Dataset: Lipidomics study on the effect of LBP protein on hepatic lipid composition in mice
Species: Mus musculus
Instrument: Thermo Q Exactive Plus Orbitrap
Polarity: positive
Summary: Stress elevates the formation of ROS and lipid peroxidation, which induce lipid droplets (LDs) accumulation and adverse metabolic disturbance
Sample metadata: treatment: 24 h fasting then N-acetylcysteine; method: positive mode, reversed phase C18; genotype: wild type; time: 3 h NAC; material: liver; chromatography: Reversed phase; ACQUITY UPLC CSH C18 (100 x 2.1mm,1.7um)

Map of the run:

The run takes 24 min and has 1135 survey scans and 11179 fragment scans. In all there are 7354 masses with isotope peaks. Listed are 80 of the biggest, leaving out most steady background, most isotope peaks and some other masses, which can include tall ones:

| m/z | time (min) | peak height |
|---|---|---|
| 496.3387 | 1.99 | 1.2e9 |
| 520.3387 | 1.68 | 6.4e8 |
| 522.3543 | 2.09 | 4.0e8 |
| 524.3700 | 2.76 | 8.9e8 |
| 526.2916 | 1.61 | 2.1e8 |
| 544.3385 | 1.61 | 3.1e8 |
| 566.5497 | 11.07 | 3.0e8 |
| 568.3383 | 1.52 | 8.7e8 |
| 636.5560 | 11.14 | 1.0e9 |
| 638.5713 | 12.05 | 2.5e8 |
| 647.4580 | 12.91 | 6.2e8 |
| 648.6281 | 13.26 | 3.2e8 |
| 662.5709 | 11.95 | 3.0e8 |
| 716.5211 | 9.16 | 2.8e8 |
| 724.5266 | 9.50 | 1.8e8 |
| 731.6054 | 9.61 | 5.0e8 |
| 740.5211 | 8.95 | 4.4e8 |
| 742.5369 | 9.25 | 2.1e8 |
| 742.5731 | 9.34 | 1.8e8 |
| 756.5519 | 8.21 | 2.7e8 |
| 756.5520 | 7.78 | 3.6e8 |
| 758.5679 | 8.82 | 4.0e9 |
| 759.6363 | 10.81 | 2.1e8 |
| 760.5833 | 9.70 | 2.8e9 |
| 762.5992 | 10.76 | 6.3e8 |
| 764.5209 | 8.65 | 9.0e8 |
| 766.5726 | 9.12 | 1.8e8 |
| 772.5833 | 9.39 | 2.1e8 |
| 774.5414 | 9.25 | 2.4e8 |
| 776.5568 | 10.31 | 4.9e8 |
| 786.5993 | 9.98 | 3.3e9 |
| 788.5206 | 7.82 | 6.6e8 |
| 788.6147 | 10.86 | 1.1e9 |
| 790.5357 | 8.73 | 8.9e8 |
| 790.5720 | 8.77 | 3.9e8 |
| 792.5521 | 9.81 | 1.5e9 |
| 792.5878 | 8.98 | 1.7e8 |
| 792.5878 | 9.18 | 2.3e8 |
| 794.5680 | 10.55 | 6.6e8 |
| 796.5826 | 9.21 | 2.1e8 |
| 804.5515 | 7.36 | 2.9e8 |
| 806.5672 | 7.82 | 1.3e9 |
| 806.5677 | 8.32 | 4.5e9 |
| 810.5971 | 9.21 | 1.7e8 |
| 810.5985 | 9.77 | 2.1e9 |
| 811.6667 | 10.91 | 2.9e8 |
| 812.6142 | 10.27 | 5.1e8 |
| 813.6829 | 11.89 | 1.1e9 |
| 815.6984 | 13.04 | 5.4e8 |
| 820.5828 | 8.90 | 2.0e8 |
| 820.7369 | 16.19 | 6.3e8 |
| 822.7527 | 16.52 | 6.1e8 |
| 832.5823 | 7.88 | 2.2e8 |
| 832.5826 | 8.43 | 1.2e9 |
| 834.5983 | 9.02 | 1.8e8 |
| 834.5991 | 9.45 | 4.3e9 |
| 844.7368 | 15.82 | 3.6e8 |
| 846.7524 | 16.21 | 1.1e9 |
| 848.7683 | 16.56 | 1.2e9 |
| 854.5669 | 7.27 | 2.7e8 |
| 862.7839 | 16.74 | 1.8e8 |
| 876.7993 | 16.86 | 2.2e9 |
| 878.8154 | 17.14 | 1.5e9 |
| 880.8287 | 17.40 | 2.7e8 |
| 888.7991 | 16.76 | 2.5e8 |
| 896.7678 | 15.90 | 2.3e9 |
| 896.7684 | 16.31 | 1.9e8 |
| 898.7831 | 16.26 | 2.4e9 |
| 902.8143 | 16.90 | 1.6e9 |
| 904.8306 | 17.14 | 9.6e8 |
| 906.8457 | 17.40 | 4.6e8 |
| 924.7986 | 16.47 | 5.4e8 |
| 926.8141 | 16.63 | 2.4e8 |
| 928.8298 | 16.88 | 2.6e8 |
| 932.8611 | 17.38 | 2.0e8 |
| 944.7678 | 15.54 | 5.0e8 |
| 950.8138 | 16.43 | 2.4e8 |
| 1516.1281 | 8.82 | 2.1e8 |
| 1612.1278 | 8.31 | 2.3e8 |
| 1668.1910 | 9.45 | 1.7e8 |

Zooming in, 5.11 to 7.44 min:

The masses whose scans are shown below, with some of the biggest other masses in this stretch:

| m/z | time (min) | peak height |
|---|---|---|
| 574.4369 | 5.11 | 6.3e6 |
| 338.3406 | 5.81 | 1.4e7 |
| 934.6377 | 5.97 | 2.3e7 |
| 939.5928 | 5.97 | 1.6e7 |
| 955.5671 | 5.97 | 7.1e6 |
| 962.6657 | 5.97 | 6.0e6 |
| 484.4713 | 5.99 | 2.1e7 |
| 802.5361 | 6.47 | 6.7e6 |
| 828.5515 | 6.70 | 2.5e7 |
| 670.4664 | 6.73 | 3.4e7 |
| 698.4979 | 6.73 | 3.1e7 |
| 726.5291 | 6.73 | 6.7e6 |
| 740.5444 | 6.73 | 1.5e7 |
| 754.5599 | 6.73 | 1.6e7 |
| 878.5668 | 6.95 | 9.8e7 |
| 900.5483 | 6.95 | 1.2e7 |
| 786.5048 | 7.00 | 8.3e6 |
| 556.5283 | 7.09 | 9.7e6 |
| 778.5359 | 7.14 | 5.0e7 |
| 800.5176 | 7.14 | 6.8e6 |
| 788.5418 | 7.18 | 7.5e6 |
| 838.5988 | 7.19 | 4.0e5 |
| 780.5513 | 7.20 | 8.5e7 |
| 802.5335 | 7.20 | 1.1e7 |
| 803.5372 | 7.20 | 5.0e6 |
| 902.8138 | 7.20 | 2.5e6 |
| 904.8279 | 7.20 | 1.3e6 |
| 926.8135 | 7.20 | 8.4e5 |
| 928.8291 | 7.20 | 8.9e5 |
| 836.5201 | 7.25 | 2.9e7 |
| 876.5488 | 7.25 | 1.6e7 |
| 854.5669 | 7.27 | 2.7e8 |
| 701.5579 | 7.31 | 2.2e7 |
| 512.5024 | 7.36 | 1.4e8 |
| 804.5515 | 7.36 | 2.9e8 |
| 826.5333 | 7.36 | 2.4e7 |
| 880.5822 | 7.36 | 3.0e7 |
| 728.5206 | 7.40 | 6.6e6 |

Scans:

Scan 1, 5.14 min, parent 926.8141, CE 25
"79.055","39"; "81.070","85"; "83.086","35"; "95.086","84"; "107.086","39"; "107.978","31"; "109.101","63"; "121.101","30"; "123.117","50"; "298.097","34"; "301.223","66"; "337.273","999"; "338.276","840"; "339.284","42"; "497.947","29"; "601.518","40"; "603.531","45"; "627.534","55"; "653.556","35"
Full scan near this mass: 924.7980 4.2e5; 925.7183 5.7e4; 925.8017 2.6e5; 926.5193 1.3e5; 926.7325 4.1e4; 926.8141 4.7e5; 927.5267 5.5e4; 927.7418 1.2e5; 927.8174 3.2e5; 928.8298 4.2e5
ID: Composition C59H108NO6+; not identified further. A better scan would help confirm this.

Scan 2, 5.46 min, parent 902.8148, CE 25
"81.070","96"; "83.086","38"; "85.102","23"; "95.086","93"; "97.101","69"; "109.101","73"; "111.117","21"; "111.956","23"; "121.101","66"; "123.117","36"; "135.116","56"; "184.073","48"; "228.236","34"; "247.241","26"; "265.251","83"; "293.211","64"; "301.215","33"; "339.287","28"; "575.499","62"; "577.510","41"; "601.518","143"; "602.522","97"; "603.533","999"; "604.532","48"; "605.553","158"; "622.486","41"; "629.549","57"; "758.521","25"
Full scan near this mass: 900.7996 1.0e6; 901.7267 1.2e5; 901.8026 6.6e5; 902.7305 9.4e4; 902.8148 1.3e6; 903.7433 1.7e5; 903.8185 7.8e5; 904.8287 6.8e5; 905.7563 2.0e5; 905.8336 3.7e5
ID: Lipid: TG 54:3 (C57H104O6, [M+NH4]+).
Fragment ions: 81.070 C6H9+; 95.086 C7H11+; 97.101 C7H13+; 109.101 C8H13+; 121.101 C9H13+; 135.116 C10H15+; 293.211 C18H29O3+; 601.518 C39H69O4+; 604.532 C38H70NO4+; 605.553 C39H73O4+; 629.549 C41H73O4+

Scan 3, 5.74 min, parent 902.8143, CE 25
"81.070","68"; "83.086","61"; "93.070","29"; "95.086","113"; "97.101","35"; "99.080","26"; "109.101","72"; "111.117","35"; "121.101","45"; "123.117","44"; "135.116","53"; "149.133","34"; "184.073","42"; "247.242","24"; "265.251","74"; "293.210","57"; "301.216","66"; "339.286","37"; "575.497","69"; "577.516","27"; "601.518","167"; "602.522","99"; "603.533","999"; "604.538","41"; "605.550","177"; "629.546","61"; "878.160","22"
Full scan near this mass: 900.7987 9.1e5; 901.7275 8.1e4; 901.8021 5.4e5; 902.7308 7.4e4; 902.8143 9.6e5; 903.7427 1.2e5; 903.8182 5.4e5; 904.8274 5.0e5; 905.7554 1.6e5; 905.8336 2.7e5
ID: triacylglycerol; TG 54:3; C57H104O6; [M+NH4]+.
Fragment ions: 81.070 C6H9+; 83.086 C6H11+; 95.086 C7H11+; 109.101 C8H13+; 121.101 C9H13+; 123.117 C9H15+; 135.116 C10H15+; 301.216 C20H29O2+; 601.518 C39H69O4+; 605.550 C39H73O4+

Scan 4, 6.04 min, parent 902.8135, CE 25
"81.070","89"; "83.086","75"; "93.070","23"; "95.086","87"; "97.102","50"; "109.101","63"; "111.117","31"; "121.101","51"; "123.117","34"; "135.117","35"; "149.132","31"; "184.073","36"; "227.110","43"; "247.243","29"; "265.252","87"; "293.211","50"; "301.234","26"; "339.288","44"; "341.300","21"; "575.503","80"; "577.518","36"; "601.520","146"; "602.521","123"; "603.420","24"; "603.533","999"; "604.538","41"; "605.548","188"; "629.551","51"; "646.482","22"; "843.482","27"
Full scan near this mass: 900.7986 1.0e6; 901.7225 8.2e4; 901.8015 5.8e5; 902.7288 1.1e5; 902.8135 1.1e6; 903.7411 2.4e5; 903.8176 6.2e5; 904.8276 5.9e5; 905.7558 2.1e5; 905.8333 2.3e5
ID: [M+NH4]+ of TG 54:3, C57H104O6 (rule-based lipid annotation). Sum composition; the individual chains are not resolved.
Fragment ions: 81.070 C6H9+; 83.086 C6H11+; 95.086 C7H11+; 97.102 C7H13+; 109.101 C8H13+; 121.101 C9H13+; 265.252 C18H33O+; 293.211 C18H29O3+; 575.503 C37H67O4+; 601.520 C39H69O4+; 603.533 C39H71O4+; 629.551 C41H73O4+

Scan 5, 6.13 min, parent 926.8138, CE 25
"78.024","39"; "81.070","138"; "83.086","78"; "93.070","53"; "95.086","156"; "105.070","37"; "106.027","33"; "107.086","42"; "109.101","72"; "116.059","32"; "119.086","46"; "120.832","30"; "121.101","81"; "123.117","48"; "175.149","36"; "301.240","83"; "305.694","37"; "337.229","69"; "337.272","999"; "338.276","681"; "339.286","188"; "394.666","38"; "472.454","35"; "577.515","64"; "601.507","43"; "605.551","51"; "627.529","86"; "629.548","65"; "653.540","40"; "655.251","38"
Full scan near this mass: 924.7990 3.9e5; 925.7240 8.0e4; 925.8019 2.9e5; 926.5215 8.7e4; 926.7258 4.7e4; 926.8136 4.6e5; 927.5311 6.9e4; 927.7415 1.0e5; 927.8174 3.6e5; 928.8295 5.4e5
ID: Ion formula probably C59H108NO6+.

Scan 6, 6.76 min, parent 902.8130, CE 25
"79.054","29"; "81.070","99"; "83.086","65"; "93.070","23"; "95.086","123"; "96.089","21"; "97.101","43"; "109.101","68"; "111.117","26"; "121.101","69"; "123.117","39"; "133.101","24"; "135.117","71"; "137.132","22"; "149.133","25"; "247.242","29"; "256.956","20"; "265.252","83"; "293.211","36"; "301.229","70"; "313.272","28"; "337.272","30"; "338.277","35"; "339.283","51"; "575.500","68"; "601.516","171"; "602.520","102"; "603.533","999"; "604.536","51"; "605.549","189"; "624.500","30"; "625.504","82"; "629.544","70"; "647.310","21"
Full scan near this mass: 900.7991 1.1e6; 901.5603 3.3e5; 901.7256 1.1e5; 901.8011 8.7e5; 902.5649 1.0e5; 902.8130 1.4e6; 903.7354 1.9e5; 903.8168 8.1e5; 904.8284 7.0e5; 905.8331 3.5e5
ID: Level 3: TG 54:3 | C57H104O6 | [M+NH4]+.
Fragment ions: 81.070 C6H9+; 83.086 C6H11+; 95.086 C7H11+; 97.101 C7H13+; 109.101 C8H13+; 121.101 C9H13+; 135.117 C10H15+; 265.252 C18H33O+; 603.533 C39H71O4+; 605.549 C39H73O4+

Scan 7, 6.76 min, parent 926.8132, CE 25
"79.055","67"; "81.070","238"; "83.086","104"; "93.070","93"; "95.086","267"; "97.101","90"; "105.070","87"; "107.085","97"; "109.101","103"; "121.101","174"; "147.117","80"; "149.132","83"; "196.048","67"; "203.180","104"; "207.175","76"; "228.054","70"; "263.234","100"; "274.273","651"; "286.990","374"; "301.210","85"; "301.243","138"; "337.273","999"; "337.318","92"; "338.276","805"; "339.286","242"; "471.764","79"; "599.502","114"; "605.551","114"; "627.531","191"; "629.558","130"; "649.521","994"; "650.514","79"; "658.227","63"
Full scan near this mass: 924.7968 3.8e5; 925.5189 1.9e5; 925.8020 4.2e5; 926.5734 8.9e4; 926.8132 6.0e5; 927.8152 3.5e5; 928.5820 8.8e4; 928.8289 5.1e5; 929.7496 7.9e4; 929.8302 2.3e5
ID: Composition C59H108NO6+; not identified further. A better scan would help confirm this.

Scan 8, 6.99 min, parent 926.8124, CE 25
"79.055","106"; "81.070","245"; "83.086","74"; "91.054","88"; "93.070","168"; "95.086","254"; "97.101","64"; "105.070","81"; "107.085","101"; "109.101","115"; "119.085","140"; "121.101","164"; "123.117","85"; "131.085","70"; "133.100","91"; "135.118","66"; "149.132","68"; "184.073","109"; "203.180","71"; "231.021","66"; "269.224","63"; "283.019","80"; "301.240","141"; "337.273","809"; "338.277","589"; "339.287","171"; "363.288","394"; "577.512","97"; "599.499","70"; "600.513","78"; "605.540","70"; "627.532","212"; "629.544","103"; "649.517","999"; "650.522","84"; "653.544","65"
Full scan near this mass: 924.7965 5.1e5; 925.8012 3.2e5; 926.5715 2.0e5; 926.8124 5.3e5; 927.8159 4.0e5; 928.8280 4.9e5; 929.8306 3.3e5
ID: Composition C59H108NO6+; not identified further. Class: Glycerolipids. A better scan would help confirm this.
Fragment ions: 79.055 C6H7+; 81.070 C6H9+; 83.086 C6H11+; 91.054 C7H7+; 93.070 C7H9+; 95.086 C7H11+; 97.101 C7H13+; 105.070 C8H9+; 107.085 C8H11+; 109.101 C8H13+; 119.085 C9H11+; 121.101 C9H13+; 123.117 C9H15+; 131.085 C10H11+; 133.100 C10H13+; 135.118 C10H15+; 149.132 C11H17+; 203.180 C15H23+; 301.240 C20H31NO+•; 337.273 C21H37O3+; 363.288 C23H39O3+

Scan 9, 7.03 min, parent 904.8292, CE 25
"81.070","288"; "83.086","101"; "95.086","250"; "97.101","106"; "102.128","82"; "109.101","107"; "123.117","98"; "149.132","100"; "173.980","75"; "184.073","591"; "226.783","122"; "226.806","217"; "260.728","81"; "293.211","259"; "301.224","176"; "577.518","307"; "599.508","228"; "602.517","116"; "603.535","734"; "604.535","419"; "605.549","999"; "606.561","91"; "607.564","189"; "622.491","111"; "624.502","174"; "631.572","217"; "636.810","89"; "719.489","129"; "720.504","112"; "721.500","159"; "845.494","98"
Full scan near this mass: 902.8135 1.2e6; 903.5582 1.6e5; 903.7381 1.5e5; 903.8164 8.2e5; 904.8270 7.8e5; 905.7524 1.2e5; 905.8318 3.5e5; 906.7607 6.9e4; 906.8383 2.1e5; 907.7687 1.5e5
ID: [M+NH4]+ of TG 54:2, C57H106O6 (rule-based lipid annotation).
Fragment ions: 81.070 C6H9+; 83.086 C6H11+; 95.086 C7H11+; 97.101 C7H13+; 102.128 C6H16N+; 109.101 C8H13+; 123.117 C9H15+; 149.132 C11H17+; 293.211 C18H29O3+; 577.518 C37H69O4+; 603.535 C39H71O4+; 605.549 C39H73O4+

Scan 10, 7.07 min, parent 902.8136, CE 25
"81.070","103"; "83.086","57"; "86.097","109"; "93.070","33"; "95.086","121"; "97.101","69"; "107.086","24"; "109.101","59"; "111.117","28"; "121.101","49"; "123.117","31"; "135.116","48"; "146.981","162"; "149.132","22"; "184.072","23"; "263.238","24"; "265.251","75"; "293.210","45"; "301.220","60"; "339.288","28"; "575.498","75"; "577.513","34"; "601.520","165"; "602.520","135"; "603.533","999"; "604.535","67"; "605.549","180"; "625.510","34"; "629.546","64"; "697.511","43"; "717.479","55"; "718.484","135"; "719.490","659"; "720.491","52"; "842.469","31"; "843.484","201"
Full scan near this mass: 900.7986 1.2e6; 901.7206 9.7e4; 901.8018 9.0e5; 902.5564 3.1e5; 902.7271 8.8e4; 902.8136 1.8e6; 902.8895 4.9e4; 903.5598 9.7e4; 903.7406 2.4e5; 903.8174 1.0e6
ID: Composition C57H108NO6+; not identified further.
Fragment ions: 81.070 C6H9+; 83.086 C6H11+; 95.086 C7H11+; 97.101 C7H13+; 109.101 C8H13+; 121.101 C9H13+; 135.116 C10H15+; 293.210 C18H29O3+; 601.520 C39H69O4+; 603.533 C39H71O4+; 605.549 C39H73O4+

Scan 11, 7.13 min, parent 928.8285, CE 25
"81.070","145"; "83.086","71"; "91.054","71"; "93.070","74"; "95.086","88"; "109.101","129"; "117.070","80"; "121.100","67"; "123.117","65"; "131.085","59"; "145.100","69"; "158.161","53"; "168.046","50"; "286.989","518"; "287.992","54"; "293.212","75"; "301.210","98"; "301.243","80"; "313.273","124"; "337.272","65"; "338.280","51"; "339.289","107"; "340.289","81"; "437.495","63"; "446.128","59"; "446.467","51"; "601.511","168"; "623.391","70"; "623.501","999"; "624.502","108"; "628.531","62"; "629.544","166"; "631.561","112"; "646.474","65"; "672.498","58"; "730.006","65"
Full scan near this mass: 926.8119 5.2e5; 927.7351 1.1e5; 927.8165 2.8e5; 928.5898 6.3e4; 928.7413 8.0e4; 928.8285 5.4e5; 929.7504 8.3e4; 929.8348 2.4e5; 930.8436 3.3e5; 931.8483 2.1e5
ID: Composition C59H110NO6+; not identified further.

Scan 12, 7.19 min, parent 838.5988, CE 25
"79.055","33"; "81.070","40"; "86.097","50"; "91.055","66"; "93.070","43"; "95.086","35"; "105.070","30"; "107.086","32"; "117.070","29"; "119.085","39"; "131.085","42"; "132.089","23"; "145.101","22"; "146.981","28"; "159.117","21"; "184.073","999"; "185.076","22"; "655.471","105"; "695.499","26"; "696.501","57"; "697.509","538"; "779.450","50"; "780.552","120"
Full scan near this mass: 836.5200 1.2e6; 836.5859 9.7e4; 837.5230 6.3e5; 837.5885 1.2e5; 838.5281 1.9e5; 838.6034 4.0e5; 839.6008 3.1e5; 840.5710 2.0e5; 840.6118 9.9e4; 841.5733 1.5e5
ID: Fragments with one fitting formula: 91.055 C7H7+, 86.097 C5H12N+.

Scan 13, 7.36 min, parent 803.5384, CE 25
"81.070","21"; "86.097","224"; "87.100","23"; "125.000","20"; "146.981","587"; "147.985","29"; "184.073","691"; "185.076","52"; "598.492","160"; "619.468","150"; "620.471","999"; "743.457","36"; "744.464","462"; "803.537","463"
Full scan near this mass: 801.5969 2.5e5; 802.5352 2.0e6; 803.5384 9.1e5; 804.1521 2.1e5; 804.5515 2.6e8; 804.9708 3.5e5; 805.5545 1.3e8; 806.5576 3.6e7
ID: Lipid PC 36:5 (C44H78NO8P, [M+Na]+); chains and positions are not fixed. The selected precursor is its M+1 isotope peak.

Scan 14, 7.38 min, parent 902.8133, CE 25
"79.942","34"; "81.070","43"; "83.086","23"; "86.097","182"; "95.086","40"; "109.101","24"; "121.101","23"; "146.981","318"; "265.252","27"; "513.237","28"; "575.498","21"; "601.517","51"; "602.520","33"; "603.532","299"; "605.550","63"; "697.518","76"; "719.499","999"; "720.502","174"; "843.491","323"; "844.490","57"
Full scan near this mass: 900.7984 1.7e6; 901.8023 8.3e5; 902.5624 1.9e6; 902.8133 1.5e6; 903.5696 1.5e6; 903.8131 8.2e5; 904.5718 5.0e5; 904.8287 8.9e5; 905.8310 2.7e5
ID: Composition C57H108NO6+; not identified further. A better scan would help confirm this. Some main peaks are unassigned, so the spectrum may be mixed. The spectrum may be mixed.

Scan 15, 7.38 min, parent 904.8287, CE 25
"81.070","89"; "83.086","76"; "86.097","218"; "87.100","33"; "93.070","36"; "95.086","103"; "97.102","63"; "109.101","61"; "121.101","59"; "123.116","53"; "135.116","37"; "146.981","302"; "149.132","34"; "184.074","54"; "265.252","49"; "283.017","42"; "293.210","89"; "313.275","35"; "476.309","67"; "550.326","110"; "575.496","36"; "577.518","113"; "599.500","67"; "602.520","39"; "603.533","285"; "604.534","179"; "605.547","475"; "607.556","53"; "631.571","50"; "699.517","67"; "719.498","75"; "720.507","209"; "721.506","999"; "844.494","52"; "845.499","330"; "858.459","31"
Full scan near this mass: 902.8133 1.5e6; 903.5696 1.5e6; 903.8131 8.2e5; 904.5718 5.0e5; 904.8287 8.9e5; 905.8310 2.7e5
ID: Composition C57H110NO6+; not identified further.

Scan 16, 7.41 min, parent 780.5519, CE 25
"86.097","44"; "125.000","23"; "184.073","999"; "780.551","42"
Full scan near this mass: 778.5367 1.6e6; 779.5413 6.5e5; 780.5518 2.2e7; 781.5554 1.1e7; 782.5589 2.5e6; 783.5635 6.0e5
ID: Ion C44H79NO8P+, likely [M+H]+ of C44H78NO8P; structure open. Class: Glycerophospholipids.
Fragment ions: 86.097 C5H12N+; 184.073 C5H15NO4P+; 780.551 precursor

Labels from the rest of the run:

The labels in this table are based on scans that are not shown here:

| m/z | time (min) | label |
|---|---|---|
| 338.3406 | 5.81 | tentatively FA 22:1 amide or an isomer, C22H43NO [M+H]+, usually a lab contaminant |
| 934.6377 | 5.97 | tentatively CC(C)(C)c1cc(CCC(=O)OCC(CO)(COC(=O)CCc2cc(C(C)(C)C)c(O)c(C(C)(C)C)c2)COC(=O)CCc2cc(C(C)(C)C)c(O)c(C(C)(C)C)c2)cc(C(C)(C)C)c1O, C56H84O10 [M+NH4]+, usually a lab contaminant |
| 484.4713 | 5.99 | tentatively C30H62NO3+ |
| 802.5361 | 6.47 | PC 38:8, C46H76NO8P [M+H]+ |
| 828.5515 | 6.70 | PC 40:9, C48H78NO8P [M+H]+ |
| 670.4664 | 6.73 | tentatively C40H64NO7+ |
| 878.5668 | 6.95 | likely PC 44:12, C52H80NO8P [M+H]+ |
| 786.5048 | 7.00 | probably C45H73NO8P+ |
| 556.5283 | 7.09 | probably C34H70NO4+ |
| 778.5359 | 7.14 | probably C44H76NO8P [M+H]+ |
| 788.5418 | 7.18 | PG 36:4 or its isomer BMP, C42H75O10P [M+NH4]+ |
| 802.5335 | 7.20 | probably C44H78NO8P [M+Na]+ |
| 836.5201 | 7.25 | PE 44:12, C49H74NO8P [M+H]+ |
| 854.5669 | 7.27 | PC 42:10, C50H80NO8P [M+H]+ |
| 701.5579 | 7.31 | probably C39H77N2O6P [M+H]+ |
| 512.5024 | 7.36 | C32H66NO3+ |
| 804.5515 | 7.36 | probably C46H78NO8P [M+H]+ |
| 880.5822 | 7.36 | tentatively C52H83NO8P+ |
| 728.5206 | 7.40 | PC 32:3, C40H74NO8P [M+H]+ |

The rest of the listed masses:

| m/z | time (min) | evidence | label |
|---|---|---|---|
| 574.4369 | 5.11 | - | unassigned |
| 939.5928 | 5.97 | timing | probably [M+Na]+ of the molecule that gives 934.6377 (C56H84O10), usually a lab contaminant |
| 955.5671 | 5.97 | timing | probably [M+K]+ of the molecule that gives 934.6377 (C56H84O10), usually a lab contaminant |
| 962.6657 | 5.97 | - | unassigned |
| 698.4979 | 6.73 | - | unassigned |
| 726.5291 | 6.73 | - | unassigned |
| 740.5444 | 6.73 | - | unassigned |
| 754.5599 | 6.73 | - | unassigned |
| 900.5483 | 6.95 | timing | probably [M+Na]+ of the molecule that gives 878.5668 (likely PC 44:12) |
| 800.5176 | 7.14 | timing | probably [M+Na]+ of the molecule that gives 778.5359 (C44H76NO8P) |
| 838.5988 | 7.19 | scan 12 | unassigned |
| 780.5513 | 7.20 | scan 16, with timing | probably [M+H]+ of the molecule that gives 802.5335 (C44H78NO8P) |
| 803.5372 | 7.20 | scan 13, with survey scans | probably an isotope peak of 802.5335 |
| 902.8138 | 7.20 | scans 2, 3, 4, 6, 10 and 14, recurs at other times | TG 54:3, C57H104O6 [M+NH4]+ (perhaps background, or a peak's tail) |
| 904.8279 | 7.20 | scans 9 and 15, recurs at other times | TG 54:2, C57H106O6 [M+NH4]+ (perhaps background, or a peak's tail) |
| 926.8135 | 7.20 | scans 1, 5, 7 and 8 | probably C59H108NO6+ |
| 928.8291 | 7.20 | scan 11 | probably C59H110NO6+ |
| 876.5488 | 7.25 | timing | probably [M+Na]+ of the molecule that gives 854.5669 (PC 42:10) |
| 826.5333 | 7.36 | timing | probably [M+Na]+ of the molecule that gives 804.5515 (C46H78NO8P) |

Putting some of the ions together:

- At 5.97 min, 3 masses probably come from one molecule, tentatively CC(C)(C)c1cc(CCC(=O)OCC(CO)(COC(=O)CCc2cc(C(C)(C)C)c(O)c(C(C)(C)C)c2)COC(=O)CCc2cc(C(C)(C)C)c(O)c(C(C)(C)C)c2)cc(C(C)(C)C)c1O (C56H84O10), usually a lab contaminant: 934.6377 [M+NH4]+, 939.5928 [M+Na]+ and 955.5671 [M+K]+.
- At 6.95 min, 2 masses probably come from one molecule, likely PC 44:12 (C52H80NO8P): 878.5668 [M+H]+ and 900.5483 [M+Na]+.
- At 7.14 min, 2 masses probably come from one molecule, C44H76NO8P: 778.5359 [M+H]+ and 800.5176 [M+Na]+.
- At 7.20 min, 2 masses probably come from one molecule, C44H78NO8P: 802.5335 [M+Na]+ and 780.5513 [M+H]+.
- At 7.27 min, 2 masses probably come from one molecule, PC 42:10 (C50H80NO8P): 854.5669 [M+H]+ and 876.5488 [M+Na]+.
- At 7.36 min, 2 masses probably come from one molecule, C46H78NO8P: 804.5515 [M+H]+ and 826.5333 [M+Na]+.